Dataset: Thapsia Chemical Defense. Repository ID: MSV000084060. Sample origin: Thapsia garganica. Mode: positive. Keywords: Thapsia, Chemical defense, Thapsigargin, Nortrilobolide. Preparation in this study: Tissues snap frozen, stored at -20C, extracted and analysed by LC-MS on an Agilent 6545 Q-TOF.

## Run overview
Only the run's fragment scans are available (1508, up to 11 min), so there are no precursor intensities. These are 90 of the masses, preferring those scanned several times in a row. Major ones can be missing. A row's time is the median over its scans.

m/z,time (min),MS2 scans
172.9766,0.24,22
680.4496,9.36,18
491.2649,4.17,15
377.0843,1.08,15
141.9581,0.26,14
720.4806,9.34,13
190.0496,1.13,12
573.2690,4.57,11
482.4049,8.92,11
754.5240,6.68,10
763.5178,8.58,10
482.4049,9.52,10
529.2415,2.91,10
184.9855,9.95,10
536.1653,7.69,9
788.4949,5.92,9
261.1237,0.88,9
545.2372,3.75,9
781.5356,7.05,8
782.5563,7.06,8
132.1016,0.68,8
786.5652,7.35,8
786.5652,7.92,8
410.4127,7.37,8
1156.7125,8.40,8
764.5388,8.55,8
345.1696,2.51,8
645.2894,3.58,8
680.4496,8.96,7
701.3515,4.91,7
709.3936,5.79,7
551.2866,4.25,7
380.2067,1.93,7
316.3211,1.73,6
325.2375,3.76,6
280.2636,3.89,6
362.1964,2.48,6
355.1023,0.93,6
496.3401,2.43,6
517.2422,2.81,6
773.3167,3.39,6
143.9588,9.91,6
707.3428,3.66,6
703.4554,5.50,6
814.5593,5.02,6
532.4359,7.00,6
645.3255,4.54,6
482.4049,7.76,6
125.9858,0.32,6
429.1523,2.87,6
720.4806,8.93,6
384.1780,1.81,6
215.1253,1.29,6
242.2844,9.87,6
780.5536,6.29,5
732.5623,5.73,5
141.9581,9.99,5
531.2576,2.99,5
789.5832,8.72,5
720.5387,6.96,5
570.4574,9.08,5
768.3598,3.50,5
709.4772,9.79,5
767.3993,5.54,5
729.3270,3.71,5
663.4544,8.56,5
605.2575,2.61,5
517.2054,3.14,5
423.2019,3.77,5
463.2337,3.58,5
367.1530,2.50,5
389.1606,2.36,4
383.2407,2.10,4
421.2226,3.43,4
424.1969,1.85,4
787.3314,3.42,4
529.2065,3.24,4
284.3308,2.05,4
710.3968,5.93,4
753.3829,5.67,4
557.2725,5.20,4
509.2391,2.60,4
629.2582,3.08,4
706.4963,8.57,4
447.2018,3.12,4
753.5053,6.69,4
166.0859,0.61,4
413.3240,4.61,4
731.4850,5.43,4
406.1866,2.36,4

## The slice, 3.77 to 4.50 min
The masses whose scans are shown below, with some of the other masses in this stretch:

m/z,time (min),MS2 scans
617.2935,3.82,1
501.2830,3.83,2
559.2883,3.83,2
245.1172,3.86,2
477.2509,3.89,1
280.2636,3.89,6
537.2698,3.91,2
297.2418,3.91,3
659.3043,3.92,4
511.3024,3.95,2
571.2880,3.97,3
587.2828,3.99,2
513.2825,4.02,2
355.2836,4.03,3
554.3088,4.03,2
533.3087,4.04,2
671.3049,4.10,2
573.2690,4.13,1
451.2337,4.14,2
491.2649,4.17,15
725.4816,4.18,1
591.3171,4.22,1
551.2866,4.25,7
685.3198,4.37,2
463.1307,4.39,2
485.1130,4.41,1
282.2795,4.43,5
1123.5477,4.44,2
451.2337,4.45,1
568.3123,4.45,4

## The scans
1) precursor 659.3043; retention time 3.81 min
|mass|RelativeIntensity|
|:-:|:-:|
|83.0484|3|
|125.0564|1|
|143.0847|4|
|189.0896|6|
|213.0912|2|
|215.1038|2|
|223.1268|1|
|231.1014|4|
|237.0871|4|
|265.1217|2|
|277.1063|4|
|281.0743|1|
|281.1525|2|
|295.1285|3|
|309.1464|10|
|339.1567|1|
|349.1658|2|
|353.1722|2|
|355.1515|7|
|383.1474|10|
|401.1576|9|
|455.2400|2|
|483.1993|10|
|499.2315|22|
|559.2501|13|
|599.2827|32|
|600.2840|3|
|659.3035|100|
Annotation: C33H48NaO12+; most likely C33H48O12 as [M+Na]+. No structure assigned. (p = 0.95).
Chance of each structure for C33H48O12 [M+Na]+: CC=C(C)C(=O)OC1C(C)=C2C(C1OC(=O)CCCCCCC)C(C)(OC(C)=O)CC(OC(=O)CC)C1(O)C2OC(=O)C1(C)O (0.07) | CC=C(C)C(=O)OC1C(C)=C2C(C1OC(=O)CCCCC)C(C)(OC(C)=O)CC(OC(=O)C(C)CC)C1(O)C2OC(=O)C1(C)O (in silico) (0.07) | CC=C(C)C(=O)OC1C(C)=C2C(C1OC(=O)CCCCC)C(C)(OC(C)=O)CC(OC(=O)CCC)C1(O)C2OC2OCOC21C (0.04) | other (0.82)
Annotated peaks: m/z 659.3035 precursor | m/z 483.1993 C25H32NaO8+ | m/z 349.1658 C19H25O6+ | m/z 295.1285 C17H20NaO3+ | m/z 281.1525 C19H21O2+ | m/z 277.1063 C15H17O5+ | m/z 265.1217 C18H17O2+ | m/z 237.0871 C14H14NaO2+ | m/z 231.1014 C14H15O3+ | m/z 215.1038 C12H16NaO2+ | m/z 213.0912 C14H13O2+ | m/z 189.0896 C12H13O2+ | m/z 143.0847 C11H11+ | m/z 125.0564 C5H10NaO2+ | m/z 83.0484 C5H7O+

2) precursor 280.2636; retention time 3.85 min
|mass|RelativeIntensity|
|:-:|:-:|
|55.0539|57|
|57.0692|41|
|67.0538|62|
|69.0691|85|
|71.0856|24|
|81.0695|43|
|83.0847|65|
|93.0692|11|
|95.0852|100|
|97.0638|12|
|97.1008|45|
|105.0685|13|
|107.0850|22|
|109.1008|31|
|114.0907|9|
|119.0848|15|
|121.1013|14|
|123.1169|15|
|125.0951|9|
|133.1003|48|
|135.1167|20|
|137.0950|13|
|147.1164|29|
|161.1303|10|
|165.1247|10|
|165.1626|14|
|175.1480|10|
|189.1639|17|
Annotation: Composition C18H34NO+; not identified further. (p = 1.00).
Annotated peaks: m/z 165.1626 C12H21+ | m/z 147.1164 C11H15+ | m/z 137.0950 C9H13O+ | m/z 135.1167 C10H15+ | m/z 133.1003 C10H13+ | m/z 125.0951 C8H13O+ | m/z 123.1169 C9H15+ | m/z 121.1013 C9H13+ | m/z 119.0848 C9H11+ | m/z 114.0907 C6H12NO+ | m/z 109.1008 C8H13+ | m/z 107.0850 C8H11+ | m/z 97.1008 C7H13+ | m/z 97.0638 C6H9O+ | m/z 95.0852 C7H11+ | m/z 93.0692 C7H9+ | m/z 83.0847 C6H11+ | m/z 81.0695 C6H9+ | m/z 71.0856 C5H11+ | m/z 69.0691 C5H9+ | m/z 67.0538 C5H7+ | m/z 57.0692 C4H9+ | m/z 55.0539 C4H7+

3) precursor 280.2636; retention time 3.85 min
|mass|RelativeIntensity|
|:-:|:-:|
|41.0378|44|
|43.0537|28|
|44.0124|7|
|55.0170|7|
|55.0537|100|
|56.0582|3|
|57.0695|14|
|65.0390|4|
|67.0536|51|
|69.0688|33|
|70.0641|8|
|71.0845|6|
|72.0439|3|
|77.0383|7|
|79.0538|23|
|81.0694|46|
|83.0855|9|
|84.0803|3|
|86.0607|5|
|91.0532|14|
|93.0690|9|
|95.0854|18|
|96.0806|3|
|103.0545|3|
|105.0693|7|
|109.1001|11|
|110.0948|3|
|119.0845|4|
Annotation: Composition C18H34NO+; not identified further. (p = 1.00).
Annotated peaks: m/z 109.1001 C8H13+ | m/z 105.0693 C8H9+ | m/z 95.0854 C7H11+ | m/z 93.0690 C7H9+ | m/z 91.0532 C7H7+ | m/z 86.0607 C4H8NO+ | m/z 83.0855 C6H11+ | m/z 81.0694 C6H9+ | m/z 79.0538 C6H7+ | m/z 77.0383 C6H5+ | m/z 71.0845 C5H11+ | m/z 70.0641 C4H8N+ | m/z 69.0688 C5H9+ | m/z 67.0536 C5H7+ | m/z 65.0390 C5H5+ | m/z 57.0695 C4H9+ | m/z 55.0537 C4H7+ | m/z 55.0170 C3H3O+ | m/z 44.0124 CH2NO+ | m/z 43.0537 C3H7+ | m/z 41.0378 C3H5+

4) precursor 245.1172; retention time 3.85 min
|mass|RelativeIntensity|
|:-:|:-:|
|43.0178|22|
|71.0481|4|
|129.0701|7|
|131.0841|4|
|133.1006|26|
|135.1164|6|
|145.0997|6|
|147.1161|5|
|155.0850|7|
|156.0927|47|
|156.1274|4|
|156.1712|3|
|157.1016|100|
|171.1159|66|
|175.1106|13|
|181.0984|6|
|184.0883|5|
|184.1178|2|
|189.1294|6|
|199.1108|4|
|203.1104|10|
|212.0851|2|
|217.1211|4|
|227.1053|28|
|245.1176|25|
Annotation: Composition C15H17O3+; not identified further. (p = 1.00).
Annotated peaks: m/z 245.1176 precursor | m/z 227.1053 C15H15O2+ | m/z 217.1211 C14H17O2+ | m/z 199.1108 C14H15O+ | m/z 175.1106 C12H15O+ | m/z 171.1159 C13H15+ | m/z 157.1016 C12H13+ | m/z 156.0927 C12H12+• | m/z 155.0850 C12H11+ | m/z 147.1161 C11H15+ | m/z 133.1006 C10H13+ | m/z 129.0701 C10H9+ | m/z 71.0481 C4H7O+ | m/z 43.0178 C2H3O+

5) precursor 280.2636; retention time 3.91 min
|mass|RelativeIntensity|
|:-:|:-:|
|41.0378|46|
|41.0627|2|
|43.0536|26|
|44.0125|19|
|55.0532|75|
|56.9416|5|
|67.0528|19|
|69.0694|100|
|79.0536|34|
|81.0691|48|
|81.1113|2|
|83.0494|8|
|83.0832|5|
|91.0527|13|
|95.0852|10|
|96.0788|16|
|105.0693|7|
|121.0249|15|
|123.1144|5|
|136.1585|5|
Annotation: Composition C18H34NO+; not identified further. (p = 1.00).
Annotated peaks: m/z 105.0693 C8H9+ | m/z 95.0852 C7H11+ | m/z 83.0494 C5H7O+ | m/z 81.0691 C6H9+ | m/z 79.0536 C6H7+ | m/z 69.0694 C5H9+ | m/z 55.0532 C4H7+ | m/z 44.0125 CH2NO+ | m/z 43.0536 C3H7+ | m/z 41.0378 C3H5+

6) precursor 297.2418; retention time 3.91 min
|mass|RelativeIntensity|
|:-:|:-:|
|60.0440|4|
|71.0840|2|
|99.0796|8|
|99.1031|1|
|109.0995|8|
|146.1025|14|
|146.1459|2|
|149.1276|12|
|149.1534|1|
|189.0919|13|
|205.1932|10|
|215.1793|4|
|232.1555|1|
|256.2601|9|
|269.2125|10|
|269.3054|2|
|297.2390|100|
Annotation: Small ions: 60.0440 C2H6NO+.

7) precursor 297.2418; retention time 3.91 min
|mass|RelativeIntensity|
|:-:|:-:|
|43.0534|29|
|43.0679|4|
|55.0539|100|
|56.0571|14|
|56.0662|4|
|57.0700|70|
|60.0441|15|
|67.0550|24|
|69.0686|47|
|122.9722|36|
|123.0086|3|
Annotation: Composition C18H33O3+; not identified further. (p = 0.95).
Annotated peaks: m/z 67.0550 C5H7+ | m/z 57.0700 C4H9+ | m/z 55.0539 C4H7+ | m/z 43.0534 C3H7+

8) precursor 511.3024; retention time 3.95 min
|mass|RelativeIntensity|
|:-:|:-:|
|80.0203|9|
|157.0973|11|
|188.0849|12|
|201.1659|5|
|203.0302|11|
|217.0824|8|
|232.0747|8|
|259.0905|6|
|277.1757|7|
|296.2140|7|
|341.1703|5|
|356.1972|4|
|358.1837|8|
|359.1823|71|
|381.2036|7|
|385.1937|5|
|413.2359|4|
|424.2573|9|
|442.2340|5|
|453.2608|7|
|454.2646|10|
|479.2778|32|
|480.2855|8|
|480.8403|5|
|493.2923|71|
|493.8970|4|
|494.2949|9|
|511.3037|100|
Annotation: Best ion formula, uncertain: C29H44NaO6+. (p = 0.55).
Annotated peaks: m/z 511.3037 precursor | m/z 493.2923 C29H42NaO5+ | m/z 480.2855 C28H41NaO5+• | m/z 479.2778 C28H40NaO5+ | m/z 381.2036 C22H30NaO4+ | m/z 341.1703 C19H26NaO4+ | m/z 277.1757 C15H26NaO3+ | m/z 217.0824 C11H14NaO3+ | m/z 203.0302 C9H8NaO4+

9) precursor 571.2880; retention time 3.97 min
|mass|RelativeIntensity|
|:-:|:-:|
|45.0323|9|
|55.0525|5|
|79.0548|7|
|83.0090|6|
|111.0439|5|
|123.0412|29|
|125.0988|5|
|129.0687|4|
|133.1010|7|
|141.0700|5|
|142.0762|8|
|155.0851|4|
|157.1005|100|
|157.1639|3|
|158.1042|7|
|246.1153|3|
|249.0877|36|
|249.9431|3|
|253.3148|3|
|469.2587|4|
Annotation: Best ion formula, uncertain: C30H44NaO9+. This scan alone may not settle the call. (p = 0.72).
Chance of each structure for C30H44O9 [M+Na]+: CC=C(C)C(=O)OC1C(C)=C2C(C1OC(=O)CCCCCCC)C(C)(OC(C)=O)CCC1(O)C(C)C(=O)OC21 (0.31) | other (0.69)
Annotated peaks: m/z 469.2587 C28H37O6+ | m/z 249.0877 C15H14NaO2+ | m/z 157.1005 C12H13+ | m/z 155.0851 C12H11+ | m/z 141.0700 C11H9+ | m/z 133.1010 C10H13+ | m/z 129.0687 C10H9+ | m/z 123.0412 C5H8NaO2+ | m/z 111.0439 C6H7O2+ | m/z 83.0090 C2H4NaO2+ | m/z 79.0548 C6H7+ | m/z 45.0323 C2H5O+

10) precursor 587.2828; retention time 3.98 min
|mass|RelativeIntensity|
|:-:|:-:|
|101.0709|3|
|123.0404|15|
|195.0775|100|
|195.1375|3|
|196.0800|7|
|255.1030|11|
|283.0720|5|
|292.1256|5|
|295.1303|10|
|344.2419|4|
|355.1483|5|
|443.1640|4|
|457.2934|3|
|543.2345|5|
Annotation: Best ion formula, uncertain: C33H39N4O6+. This scan alone may not settle the call. (p = 0.73).
Annotated peaks: m/z 443.1640 C31H23O3+ | m/z 283.0720 C15H11N2O4+ | m/z 255.1030 C19H13N+• | m/z 195.0775 C12H9N3+• | m/z 123.0404 C2H7N2O4+

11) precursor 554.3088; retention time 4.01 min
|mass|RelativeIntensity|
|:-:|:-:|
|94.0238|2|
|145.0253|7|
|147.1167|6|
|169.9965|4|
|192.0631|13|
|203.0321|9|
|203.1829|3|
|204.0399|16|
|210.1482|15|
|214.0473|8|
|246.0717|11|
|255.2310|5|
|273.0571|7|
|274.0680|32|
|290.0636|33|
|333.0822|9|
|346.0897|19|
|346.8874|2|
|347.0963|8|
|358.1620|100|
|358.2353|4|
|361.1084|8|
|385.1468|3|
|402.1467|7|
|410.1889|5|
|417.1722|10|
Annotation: Ranked ion formulas (unconfirmed): C23H50NNaO10P+ 0.77; C30H45NNaO7+ 0.08. Top candidate: [M+Na]+ of C23H50NO10P. Assuming C23H50NNaO10P+: assigned ions: 410.1889 C15H34NNaO8P+, 402.1467 C12H30NNaO10P+, 358.1620 C13H29NO8P+, 255.2310 C16H31O2+, 210.1482 C12H20NO2+, 204.0399 C5H12NNaO4P+, 147.1167 C11H15+.

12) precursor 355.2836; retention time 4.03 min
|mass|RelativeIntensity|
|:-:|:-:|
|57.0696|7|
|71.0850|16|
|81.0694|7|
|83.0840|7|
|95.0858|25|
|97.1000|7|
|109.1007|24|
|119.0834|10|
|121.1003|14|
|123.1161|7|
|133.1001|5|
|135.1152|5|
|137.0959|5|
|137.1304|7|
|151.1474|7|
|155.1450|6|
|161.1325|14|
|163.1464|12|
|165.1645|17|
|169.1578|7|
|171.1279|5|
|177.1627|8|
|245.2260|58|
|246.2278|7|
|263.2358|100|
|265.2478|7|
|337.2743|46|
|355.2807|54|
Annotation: Tentative: MG 18:2 (C21H38O4, [M+H]+).
Annotated peaks: m/z 355.2807 precursor | m/z 337.2743 C21H37O3+ | m/z 263.2358 C18H31O+ | m/z 245.2260 C18H29+ | m/z 177.1627 C13H21+ | m/z 161.1325 C12H17+ | m/z 151.1474 C11H19+ | m/z 133.1001 C10H13+ | m/z 123.1161 C9H15+ | m/z 121.1003 C9H13+ | m/z 109.1007 C8H13+ | m/z 97.1000 C7H13+ | m/z 95.0858 C7H11+ | m/z 81.0694 C6H9+

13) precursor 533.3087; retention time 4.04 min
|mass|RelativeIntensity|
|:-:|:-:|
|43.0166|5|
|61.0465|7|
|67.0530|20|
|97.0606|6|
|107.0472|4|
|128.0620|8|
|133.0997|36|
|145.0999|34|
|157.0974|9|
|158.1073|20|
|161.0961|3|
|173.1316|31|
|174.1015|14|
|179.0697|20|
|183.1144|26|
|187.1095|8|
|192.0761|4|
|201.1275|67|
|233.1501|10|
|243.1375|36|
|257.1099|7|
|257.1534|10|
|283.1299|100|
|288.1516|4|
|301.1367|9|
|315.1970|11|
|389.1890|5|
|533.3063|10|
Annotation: Best ion formula, uncertain: C30H45O8+. This scan alone may not settle the call. (p = 0.74).
Annotated peaks: m/z 533.3063 precursor | m/z 257.1534 C17H21O2+ | m/z 243.1375 C16H19O2+ | m/z 201.1275 C14H17O+ | m/z 179.0697 C10H11O3+ | m/z 173.1316 C13H17+ | m/z 145.0999 C11H13+ | m/z 133.0997 C10H13+ | m/z 67.0530 C5H7+ | m/z 43.0166 C2H3O+

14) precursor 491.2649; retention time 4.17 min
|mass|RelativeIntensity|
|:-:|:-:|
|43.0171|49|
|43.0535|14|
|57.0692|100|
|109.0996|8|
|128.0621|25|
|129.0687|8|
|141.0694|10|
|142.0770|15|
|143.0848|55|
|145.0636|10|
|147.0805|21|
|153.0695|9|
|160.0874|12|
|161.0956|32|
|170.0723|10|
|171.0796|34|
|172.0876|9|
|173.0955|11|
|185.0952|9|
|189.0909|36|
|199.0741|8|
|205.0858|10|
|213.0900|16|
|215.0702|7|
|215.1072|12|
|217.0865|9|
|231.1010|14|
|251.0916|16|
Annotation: Composition C27H39O8+; not identified further. (p = 0.93).
Annotated peaks: m/z 251.0916 C13H15O5+ | m/z 231.1010 C14H15O3+ | m/z 217.0865 C13H13O3+ | m/z 215.1072 C14H15O2+ | m/z 215.0702 C13H11O3+ | m/z 213.0900 C14H13O2+ | m/z 205.0858 C12H13O3+ | m/z 199.0741 C13H11O2+ | m/z 189.0909 C12H13O2+ | m/z 185.0952 C13H13O+ | m/z 173.0955 C12H13O+ | m/z 171.0796 C12H11O+ | m/z 170.0723 C12H10O+• | m/z 161.0956 C11H13O+ | m/z 160.0874 C11H12O+• | m/z 153.0695 C12H9+ | m/z 147.0805 C10H11O+ | m/z 145.0636 C10H9O+ | m/z 143.0848 C11H11+ | m/z 142.0770 C11H10+• | m/z 141.0694 C11H9+ | m/z 129.0687 C10H9+ | m/z 128.0621 C10H8+• | m/z 57.0692 C4H9+ | m/z 43.0535 C3H7+ | m/z 43.0171 C2H3O+

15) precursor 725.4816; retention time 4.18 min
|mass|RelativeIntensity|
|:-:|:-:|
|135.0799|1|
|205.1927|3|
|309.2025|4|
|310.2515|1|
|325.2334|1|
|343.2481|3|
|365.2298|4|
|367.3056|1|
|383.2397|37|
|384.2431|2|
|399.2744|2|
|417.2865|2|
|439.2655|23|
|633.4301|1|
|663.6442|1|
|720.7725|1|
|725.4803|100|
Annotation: Best ion formula, uncertain: C38H70NaO11+. (p = 0.55).
Chance of each structure for C38H70O11 [M+Na]+: O=C(O)CCCCCCCCCCCCCCC(=O)OCC(CO)OC(=O)CCCCCCCCCCCCCCC(=O)OCC(O)CO (in silico) (0.18) | other (0.82)
Annotated peaks: m/z 725.4803 precursor | m/z 399.2744 C22H39O6+ | m/z 343.2481 C19H35O5+ | m/z 309.2025 C16H30NaO4+

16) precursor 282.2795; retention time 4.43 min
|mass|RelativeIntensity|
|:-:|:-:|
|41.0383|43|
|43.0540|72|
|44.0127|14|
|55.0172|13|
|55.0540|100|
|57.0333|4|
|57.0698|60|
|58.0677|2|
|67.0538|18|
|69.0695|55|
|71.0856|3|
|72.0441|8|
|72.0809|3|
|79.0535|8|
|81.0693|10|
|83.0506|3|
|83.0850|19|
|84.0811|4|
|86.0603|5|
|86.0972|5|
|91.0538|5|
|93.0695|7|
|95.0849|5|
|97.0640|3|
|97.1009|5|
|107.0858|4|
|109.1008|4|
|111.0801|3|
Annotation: C18H36NO+; most likely C18H35NO as [M+H]+. No structure assigned. (p = 0.96).
Annotated peaks: m/z 97.1009 C7H13+ | m/z 95.0849 C7H11+ | m/z 93.0695 C7H9+ | m/z 91.0538 C7H7+ | m/z 86.0972 C5H12N+ | m/z 86.0603 C4H8NO+ | m/z 83.0850 C6H11+ | m/z 81.0693 C6H9+ | m/z 79.0535 C6H7+ | m/z 72.0441 C3H6NO+ | m/z 69.0695 C5H9+ | m/z 67.0538 C5H7+ | m/z 57.0698 C4H9+ | m/z 55.0540 C4H7+ | m/z 55.0172 C3H3O+ | m/z 44.0127 CH2NO+ | m/z 43.0540 C3H7+ | m/z 41.0383 C3H5+

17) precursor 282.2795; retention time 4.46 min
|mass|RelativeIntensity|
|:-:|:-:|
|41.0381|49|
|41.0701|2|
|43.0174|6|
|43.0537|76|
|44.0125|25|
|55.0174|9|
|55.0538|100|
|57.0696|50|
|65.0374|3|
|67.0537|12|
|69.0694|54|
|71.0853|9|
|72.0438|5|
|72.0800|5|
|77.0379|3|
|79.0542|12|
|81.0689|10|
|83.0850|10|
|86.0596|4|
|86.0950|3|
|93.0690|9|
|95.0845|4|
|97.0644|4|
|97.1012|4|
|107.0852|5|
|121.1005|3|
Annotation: C18H36NO+; most likely C18H35NO as [M+H]+. No structure assigned. (p = 0.96).
Annotated peaks: m/z 107.0852 C8H11+ | m/z 95.0845 C7H11+ | m/z 93.0690 C7H9+ | m/z 83.0850 C6H11+ | m/z 81.0689 C6H9+ | m/z 79.0542 C6H7+ | m/z 72.0800 C4H10N+ | m/z 72.0438 C3H6NO+ | m/z 71.0853 C5H11+ | m/z 69.0694 C5H9+ | m/z 67.0537 C5H7+ | m/z 57.0696 C4H9+ | m/z 55.0538 C4H7+ | m/z 55.0174 C3H3O+ | m/z 44.0125 CH2NO+ | m/z 43.0537 C3H7+ | m/z 43.0174 C2H3O+ | m/z 41.0381 C3H5+

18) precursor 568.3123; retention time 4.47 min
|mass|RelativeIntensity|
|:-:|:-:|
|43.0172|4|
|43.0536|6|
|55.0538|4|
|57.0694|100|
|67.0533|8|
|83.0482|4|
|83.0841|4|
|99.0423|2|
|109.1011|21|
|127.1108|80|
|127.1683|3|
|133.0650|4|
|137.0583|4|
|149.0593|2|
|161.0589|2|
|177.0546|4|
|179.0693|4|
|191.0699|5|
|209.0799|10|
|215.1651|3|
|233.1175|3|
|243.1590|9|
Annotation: C29H46NO10+; most likely C29H42O10 as [M+NH4]+. No structure assigned. (p = 0.92). Class: Benzodioxoles.
Chance of each structure for C29H42O10 [M+NH4]+: Neohelmanthicin B, CC=C(C)C(=O)OC(c1cc(OC)c2c(c1)OCO2)C(C)OC(=O)C(C)(O)C(C)OC(=O)CCCCCCC (0.35) | other (0.65)
Annotated peaks: m/z 243.1590 C13H23O4+ | m/z 209.0799 C11H13O4+ | m/z 191.0699 C11H11O3+ | m/z 133.0650 C9H9O+ | m/z 127.1108 C8H15O+ | m/z 109.1011 C8H13+ | m/z 67.0533 C5H7+ | m/z 57.0694 C4H9+ | m/z 43.0536 C3H7+

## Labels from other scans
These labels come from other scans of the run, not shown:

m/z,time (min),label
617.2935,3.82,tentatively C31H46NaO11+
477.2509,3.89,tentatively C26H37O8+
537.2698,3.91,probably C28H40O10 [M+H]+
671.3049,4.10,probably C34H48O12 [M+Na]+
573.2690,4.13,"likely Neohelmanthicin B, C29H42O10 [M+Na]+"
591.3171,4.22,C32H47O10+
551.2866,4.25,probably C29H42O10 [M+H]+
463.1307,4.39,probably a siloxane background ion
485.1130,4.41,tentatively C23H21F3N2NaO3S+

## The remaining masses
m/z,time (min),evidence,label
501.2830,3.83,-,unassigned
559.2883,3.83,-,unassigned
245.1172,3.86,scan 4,C15H17O3+
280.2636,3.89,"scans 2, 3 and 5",C18H34NO+
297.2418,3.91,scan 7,C18H33O3+
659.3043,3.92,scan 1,probably C33H48O12 [M+Na]+
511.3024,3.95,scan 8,tentatively C29H44NaO6+
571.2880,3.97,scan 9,tentatively C30H44NaO9+
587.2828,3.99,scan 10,tentatively C33H39N4O6+
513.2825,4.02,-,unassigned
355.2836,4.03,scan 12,"tentatively MG 18:2 or an isomer, C21H38O4 [M+H]+"
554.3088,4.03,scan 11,unassigned
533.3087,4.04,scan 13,tentatively C30H45O8+
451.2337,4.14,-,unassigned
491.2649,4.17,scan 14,C27H39O8+
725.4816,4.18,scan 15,tentatively C38H70NaO11+
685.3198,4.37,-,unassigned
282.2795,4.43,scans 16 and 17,probably C18H35NO [M+H]+
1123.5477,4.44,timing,probably [2M+Na]+ of the molecule that gives 568.3123 (C29H42O10)
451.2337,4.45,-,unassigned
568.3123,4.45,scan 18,probably C29H42O10 [M+NH4]+

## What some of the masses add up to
- At 4.45 min, 2 masses probably come from one molecule, C29H42O10: 568.3123 [M+NH4]+ and 1123.5477 [2M+Na]+.